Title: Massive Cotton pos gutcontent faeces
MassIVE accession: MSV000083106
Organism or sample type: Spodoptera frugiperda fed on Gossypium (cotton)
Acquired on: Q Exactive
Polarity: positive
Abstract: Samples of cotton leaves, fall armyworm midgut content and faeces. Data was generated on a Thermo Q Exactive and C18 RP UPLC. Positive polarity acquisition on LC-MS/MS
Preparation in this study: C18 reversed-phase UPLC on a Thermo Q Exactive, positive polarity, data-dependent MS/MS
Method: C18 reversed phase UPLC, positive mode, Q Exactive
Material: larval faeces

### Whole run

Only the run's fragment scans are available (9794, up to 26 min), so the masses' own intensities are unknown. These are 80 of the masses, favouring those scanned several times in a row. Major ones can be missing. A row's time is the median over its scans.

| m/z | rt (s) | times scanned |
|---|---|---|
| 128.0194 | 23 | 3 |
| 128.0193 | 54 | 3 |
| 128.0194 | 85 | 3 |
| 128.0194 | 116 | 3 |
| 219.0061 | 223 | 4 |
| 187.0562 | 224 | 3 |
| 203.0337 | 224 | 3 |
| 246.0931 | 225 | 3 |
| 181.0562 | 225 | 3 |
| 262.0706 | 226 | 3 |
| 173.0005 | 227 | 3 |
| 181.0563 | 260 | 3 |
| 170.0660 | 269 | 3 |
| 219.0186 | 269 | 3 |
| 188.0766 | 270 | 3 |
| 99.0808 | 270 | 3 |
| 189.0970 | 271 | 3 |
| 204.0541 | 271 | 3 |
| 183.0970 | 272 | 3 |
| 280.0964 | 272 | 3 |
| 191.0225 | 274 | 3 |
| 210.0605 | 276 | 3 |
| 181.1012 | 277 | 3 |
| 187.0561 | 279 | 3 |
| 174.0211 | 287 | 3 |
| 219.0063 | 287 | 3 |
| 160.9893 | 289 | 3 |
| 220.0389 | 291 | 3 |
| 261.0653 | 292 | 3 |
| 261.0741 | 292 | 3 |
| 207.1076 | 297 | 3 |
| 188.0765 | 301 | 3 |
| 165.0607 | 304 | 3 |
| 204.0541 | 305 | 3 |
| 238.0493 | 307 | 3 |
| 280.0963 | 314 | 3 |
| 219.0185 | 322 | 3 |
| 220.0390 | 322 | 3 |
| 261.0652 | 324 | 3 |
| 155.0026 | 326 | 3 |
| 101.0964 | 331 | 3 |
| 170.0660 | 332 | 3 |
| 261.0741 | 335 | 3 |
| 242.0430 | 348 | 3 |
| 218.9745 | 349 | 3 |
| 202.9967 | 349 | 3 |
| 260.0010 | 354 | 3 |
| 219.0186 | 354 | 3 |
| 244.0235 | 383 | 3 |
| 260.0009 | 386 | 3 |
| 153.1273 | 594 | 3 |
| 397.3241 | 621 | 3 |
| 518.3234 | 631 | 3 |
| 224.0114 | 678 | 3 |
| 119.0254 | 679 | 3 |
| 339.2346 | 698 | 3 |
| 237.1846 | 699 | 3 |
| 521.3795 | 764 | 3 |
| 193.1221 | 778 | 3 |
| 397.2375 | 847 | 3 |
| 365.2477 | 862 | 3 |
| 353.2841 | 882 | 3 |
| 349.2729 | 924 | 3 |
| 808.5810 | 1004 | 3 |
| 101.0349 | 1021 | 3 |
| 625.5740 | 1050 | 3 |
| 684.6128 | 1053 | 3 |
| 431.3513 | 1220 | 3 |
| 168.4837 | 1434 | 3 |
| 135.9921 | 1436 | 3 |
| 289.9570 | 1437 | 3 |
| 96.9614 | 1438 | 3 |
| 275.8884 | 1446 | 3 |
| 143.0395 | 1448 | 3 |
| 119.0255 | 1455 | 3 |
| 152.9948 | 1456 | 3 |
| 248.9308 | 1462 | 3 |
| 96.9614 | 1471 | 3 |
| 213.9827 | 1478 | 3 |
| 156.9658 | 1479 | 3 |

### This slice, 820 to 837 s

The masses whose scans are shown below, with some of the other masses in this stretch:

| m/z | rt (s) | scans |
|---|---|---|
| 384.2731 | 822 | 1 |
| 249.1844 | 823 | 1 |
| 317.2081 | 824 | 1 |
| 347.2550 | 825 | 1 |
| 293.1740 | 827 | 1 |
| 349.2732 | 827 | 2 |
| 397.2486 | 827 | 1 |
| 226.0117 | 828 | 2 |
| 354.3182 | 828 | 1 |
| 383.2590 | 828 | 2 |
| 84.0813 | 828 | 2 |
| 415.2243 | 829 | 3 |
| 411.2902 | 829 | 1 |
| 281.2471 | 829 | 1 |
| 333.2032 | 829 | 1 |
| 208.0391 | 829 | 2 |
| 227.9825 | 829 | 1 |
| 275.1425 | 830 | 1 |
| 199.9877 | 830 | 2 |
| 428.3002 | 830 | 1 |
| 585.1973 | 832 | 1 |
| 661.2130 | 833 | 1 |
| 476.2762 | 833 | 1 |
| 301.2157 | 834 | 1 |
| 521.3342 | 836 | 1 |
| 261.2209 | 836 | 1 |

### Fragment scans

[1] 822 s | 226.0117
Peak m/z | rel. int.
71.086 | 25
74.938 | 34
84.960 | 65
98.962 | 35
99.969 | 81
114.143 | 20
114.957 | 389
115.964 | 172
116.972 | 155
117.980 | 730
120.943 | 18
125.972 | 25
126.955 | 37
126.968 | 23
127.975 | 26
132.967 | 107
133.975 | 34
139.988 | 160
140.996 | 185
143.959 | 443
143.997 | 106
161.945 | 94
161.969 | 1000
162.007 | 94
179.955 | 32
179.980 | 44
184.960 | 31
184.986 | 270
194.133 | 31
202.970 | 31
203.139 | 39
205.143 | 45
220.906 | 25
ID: Reads as inorganic or metal-containing ion.

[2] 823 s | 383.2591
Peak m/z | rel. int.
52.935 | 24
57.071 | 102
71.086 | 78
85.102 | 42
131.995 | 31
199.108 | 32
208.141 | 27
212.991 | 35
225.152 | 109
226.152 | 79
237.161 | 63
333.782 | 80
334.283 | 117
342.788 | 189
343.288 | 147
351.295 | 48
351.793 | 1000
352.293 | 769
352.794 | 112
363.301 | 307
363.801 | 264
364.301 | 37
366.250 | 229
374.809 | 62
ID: By mass alone: 71.086 C5H11+, 57.071 C4H9+. Formula: undetermined. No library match.

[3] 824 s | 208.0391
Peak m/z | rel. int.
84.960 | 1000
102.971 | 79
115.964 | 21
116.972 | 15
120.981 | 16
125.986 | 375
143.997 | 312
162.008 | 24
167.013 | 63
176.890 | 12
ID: Probably not a sample metabolite as such: calcium adduct ion, CaC7H10N3O2+.

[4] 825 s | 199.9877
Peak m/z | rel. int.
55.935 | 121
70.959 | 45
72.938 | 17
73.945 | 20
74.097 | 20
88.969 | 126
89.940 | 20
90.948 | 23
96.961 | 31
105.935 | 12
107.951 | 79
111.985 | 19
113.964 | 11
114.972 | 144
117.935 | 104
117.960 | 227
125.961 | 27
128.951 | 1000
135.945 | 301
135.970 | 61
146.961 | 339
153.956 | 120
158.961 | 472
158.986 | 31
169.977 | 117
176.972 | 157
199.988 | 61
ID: Reads as inorganic or metal-containing ion.

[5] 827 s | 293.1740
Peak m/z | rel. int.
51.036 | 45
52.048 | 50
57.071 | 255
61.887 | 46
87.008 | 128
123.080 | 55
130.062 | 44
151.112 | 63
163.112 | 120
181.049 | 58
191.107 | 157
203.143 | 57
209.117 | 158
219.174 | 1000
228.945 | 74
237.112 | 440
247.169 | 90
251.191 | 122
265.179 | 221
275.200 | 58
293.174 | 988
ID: Ion C17H25O4+, likely [M+H]+ of C17H24O4; structure open.
Candidates for C17H24O4 [M+H]+, with the chance of each: 0.48 3-(3,5-ditert-butyl-4-hydroxyphenyl)-2-oxopropanoic acid, CC(C)(C)c1cc(CC(=O)C(=O)O)cc(C(C)(C)C)c1O; 0.52 other
Fragment ions: 293.174 = C17H25O4+ (precursor); 247.169 = C16H23O2+ loss of CH2O2; 237.112 = C13H17O4+ loss of C4H8; 219.174 = C15H23O+ loss of C2H2O3; 209.117 = C12H17O3+ loss of C5H8O; 203.143 = C14H19O+ loss of C3H6O3; 191.107 = C12H15O2+ loss of C5H10O2; 181.049 = C9H9O4+ loss of C8H16; 163.112 = C11H15O+ loss of C6H10O3; 151.112 = C10H15O+ loss of C7H10O3; 123.080 = C8H11O+ loss of C9H14O3; 87.008 = C3H3O3+; 57.071 = C4H9+

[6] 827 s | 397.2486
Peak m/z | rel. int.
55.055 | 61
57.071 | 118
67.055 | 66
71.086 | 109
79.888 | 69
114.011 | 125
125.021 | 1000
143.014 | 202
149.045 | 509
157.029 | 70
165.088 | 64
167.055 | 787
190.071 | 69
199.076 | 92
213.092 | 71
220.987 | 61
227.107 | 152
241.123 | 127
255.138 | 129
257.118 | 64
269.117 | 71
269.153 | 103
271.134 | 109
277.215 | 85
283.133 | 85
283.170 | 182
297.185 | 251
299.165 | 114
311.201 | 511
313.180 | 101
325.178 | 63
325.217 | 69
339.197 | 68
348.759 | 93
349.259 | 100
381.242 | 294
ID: By mass alone: 71.086 C5H11+, 67.055 C5H7+, 57.071 C4H9+, 55.055 C4H7+. Formula: undetermined. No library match.

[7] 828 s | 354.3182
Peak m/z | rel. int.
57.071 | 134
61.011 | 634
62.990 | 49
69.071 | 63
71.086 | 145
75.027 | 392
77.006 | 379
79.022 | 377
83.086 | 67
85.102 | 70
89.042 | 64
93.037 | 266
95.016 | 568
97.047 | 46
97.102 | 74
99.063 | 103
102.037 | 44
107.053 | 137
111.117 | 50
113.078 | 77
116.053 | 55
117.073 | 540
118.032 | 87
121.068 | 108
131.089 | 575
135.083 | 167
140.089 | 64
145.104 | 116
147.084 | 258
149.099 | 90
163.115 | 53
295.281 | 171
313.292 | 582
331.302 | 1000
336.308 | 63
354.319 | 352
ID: By mass alone: 97.102 C7H13+, 85.102 C6H13+, 83.086 C6H11+, 71.086 C5H11+, 69.071 C5H9+, 57.071 C4H9+. Formula: undetermined. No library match.

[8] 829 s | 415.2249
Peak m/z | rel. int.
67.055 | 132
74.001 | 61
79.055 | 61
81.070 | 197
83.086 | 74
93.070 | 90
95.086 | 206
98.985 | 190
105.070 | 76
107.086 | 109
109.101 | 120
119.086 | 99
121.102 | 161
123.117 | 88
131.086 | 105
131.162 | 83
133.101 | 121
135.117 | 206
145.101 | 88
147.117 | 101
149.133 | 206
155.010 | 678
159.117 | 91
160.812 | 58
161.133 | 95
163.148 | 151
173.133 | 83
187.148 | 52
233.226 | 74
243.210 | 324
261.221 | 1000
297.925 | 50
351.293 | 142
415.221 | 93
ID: Best ion formula, uncertain: C21H36O6P+. Another ion of the same compound would help confirm this.
Fragment ions: 261.221 = C18H29O+ loss of C3H7O5P; 243.210 = C18H27+ loss of C3H9O6P; 187.148 = C14H19+; 173.133 = C13H17+; 163.148 = C12H19+; 161.133 = C12H17+; 159.117 = C12H15+; 155.010 = C3H8O5P+; 149.133 = C11H17+; 147.117 = C11H15+; 145.101 = C11H13+; 135.117 = C10H15+; 133.101 = C10H13+; 131.086 = C10H11+; 123.117 = C9H15+; 121.102 = C9H13+; 119.086 = C9H11+; 109.101 = C8H13+; 107.086 = C8H11+; 105.070 = C8H9+; 98.985 = H4O4P+; 95.086 = C7H11+; 93.070 = C7H9+; 83.086 = C6H11+; 81.070 = C6H9+; 79.055 = C6H7+; 67.055 = C5H7+

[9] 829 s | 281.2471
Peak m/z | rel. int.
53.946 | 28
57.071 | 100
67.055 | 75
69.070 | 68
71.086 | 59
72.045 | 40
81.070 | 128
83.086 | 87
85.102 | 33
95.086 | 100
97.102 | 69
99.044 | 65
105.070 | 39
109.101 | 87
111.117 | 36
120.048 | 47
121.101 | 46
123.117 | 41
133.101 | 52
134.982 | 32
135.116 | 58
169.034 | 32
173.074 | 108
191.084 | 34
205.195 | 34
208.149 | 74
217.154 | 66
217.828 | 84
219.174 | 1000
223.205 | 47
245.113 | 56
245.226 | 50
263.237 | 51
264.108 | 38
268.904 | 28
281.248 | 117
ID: Ion formula C18H33O2+; adduct and structure open.
Fragment ions: 281.248 = C18H33O2+ (precursor); 263.237 = C18H31O+ loss of H2O; 245.226 = C18H29+ loss of 2 H2O; 219.174 = C15H23O+; 135.116 = C10H15+ loss of C8H18O2; 133.101 = C10H13+; 123.117 = C9H15+ loss of C9H18O2; 121.101 = C9H13+ loss of C9H20O2; 109.101 = C8H13+ loss of C10H20O2; 99.044 = C5H7O2+ loss of C13H26; 97.102 = C7H13+ loss of C11H20O2; 95.086 = C7H11+ loss of C11H22O2; 83.086 = C6H11+ loss of C12H22O2; 81.070 = C6H9+; 71.086 = C5H11+; 69.070 = C5H9+; 67.055 = C5H7+; 57.071 = C4H9+

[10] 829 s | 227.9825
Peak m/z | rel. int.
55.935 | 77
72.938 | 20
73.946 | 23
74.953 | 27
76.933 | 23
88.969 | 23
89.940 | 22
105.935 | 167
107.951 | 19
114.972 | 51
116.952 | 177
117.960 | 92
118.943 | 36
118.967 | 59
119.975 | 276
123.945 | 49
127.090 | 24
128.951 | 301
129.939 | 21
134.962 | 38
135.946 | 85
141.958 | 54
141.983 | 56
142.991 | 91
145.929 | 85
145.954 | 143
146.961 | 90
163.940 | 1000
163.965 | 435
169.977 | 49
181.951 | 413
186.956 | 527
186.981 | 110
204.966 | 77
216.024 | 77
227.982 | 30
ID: Reads as inorganic or metal-containing ion.

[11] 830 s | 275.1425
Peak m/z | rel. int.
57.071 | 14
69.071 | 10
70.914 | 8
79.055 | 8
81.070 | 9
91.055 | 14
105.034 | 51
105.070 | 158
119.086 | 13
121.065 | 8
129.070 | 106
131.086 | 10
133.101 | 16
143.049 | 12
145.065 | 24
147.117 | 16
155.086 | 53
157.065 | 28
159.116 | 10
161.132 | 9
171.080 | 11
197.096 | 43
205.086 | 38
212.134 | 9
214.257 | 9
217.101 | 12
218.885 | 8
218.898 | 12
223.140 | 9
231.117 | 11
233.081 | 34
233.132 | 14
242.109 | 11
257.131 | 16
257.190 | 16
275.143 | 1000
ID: Ion formula C20H19O+; adduct and structure open.
Fragment ions: 275.143 = C20H19O+ (precursor); 233.132 = C18H17+ loss of C2H2O; 231.117 = C18H15+ loss of C2H4O; 197.096 = C14H13O+ loss of C6H6; 171.080 = C12H11O+ loss of C8H8; 159.116 = C12H15+ loss of C8H4O; 157.065 = C11H9O+ loss of C9H10; 155.086 = C12H11+ loss of C8H8O; 145.065 = C10H9O+ loss of C10H10; 143.049 = C10H7O+ loss of C10H12; 133.101 = C10H13+ loss of C10H6O; 131.086 = C10H11+ loss of C10H8O; 129.070 = C10H9+ loss of C10H10O; 121.065 = C8H9O+ loss of C12H10; 119.086 = C9H11+ loss of C11H8O; 105.070 = C8H9+ loss of C12H10O; 105.034 = C7H5O+ loss of C13H14; 91.055 = C7H7+ loss of C13H12O; 81.070 = C6H9+ loss of C14H10O; 79.055 = C6H7+ loss of C14H12O; 69.071 = C5H9+; 57.071 = C4H9+

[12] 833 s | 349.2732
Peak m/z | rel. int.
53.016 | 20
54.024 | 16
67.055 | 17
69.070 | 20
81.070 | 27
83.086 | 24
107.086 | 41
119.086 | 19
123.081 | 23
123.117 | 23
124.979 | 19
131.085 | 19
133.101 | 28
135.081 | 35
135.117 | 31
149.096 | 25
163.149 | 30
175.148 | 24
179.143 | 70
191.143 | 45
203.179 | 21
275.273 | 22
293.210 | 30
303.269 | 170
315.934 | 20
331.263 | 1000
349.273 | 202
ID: Ion formula C22H37O3+; adduct and structure open.
Fragment ions: 349.273 = C22H37O3+ (precursor); 331.263 = C22H35O2+ loss of H2O; 303.269 = C21H35O+ loss of CH2O2; 191.143 = C13H19O+ loss of C9H18O2; 179.143 = C12H19O+ loss of C10H18O2; 107.086 = C8H11+

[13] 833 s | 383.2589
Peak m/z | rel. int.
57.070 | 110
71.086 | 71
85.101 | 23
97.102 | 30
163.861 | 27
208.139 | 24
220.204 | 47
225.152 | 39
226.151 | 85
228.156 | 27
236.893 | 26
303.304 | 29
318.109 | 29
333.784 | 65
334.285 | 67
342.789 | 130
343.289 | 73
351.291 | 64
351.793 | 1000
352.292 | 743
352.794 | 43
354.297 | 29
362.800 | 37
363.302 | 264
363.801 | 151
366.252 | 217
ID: By mass alone: 71.086 C5H11+, 57.070 C4H9+. Formula: undetermined. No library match.

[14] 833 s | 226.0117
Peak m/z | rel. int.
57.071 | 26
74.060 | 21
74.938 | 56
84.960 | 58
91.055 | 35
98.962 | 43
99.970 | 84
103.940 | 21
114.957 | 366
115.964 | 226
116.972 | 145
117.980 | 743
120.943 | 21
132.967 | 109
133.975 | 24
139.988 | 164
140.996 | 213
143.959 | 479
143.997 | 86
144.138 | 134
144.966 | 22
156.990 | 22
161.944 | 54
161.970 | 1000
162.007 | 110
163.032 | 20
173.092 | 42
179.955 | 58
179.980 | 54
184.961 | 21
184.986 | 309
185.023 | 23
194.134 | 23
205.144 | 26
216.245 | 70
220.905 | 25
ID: Reads as inorganic or metal-containing ion.

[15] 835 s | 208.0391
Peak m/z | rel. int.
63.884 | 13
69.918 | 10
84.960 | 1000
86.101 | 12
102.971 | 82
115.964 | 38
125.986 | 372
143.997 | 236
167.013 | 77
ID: Probably not a sample metabolite as such: calcium adduct ion, CaC7H10N3O2+.

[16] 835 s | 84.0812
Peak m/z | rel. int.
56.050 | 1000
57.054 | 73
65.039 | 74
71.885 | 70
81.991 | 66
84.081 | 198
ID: Losses from the precursor: C2H4 to 56.050. By mass alone: 56.050 C3H6N+. Formula: undetermined. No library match.

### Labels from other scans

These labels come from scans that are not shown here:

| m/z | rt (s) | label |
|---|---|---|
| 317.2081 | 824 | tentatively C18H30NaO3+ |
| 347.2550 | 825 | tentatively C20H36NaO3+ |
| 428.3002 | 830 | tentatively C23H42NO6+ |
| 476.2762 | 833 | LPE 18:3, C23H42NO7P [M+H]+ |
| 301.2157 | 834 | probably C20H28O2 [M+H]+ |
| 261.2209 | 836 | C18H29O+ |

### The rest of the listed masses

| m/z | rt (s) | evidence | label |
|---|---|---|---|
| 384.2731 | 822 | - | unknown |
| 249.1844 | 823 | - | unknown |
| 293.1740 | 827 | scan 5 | probably C17H24O4 [M+H]+ |
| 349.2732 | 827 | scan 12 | C22H37O3+ |
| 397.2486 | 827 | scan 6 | unknown |
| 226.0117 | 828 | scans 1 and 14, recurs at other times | probably an inorganic or metal-containing ion (perhaps background, or a peak's tail) |
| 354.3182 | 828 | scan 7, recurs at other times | unknown (perhaps background, or a peak's tail) |
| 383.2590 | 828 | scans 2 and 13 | unknown |
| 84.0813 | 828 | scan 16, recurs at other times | unknown (perhaps background, or a peak's tail) |
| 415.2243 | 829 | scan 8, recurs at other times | tentatively C21H36O6P+ (perhaps background, or a peak's tail) |
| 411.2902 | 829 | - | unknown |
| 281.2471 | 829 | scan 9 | C18H33O2+ |
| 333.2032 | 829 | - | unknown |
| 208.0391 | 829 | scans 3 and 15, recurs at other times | probably a calcium adduct ion (perhaps background, or a peak's tail) |
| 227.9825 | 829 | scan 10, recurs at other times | probably an inorganic or metal-containing ion (perhaps background, or a peak's tail) |
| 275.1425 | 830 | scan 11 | C20H19O+ |
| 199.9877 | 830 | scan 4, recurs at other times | probably an inorganic or metal-containing ion (perhaps background, or a peak's tail) |
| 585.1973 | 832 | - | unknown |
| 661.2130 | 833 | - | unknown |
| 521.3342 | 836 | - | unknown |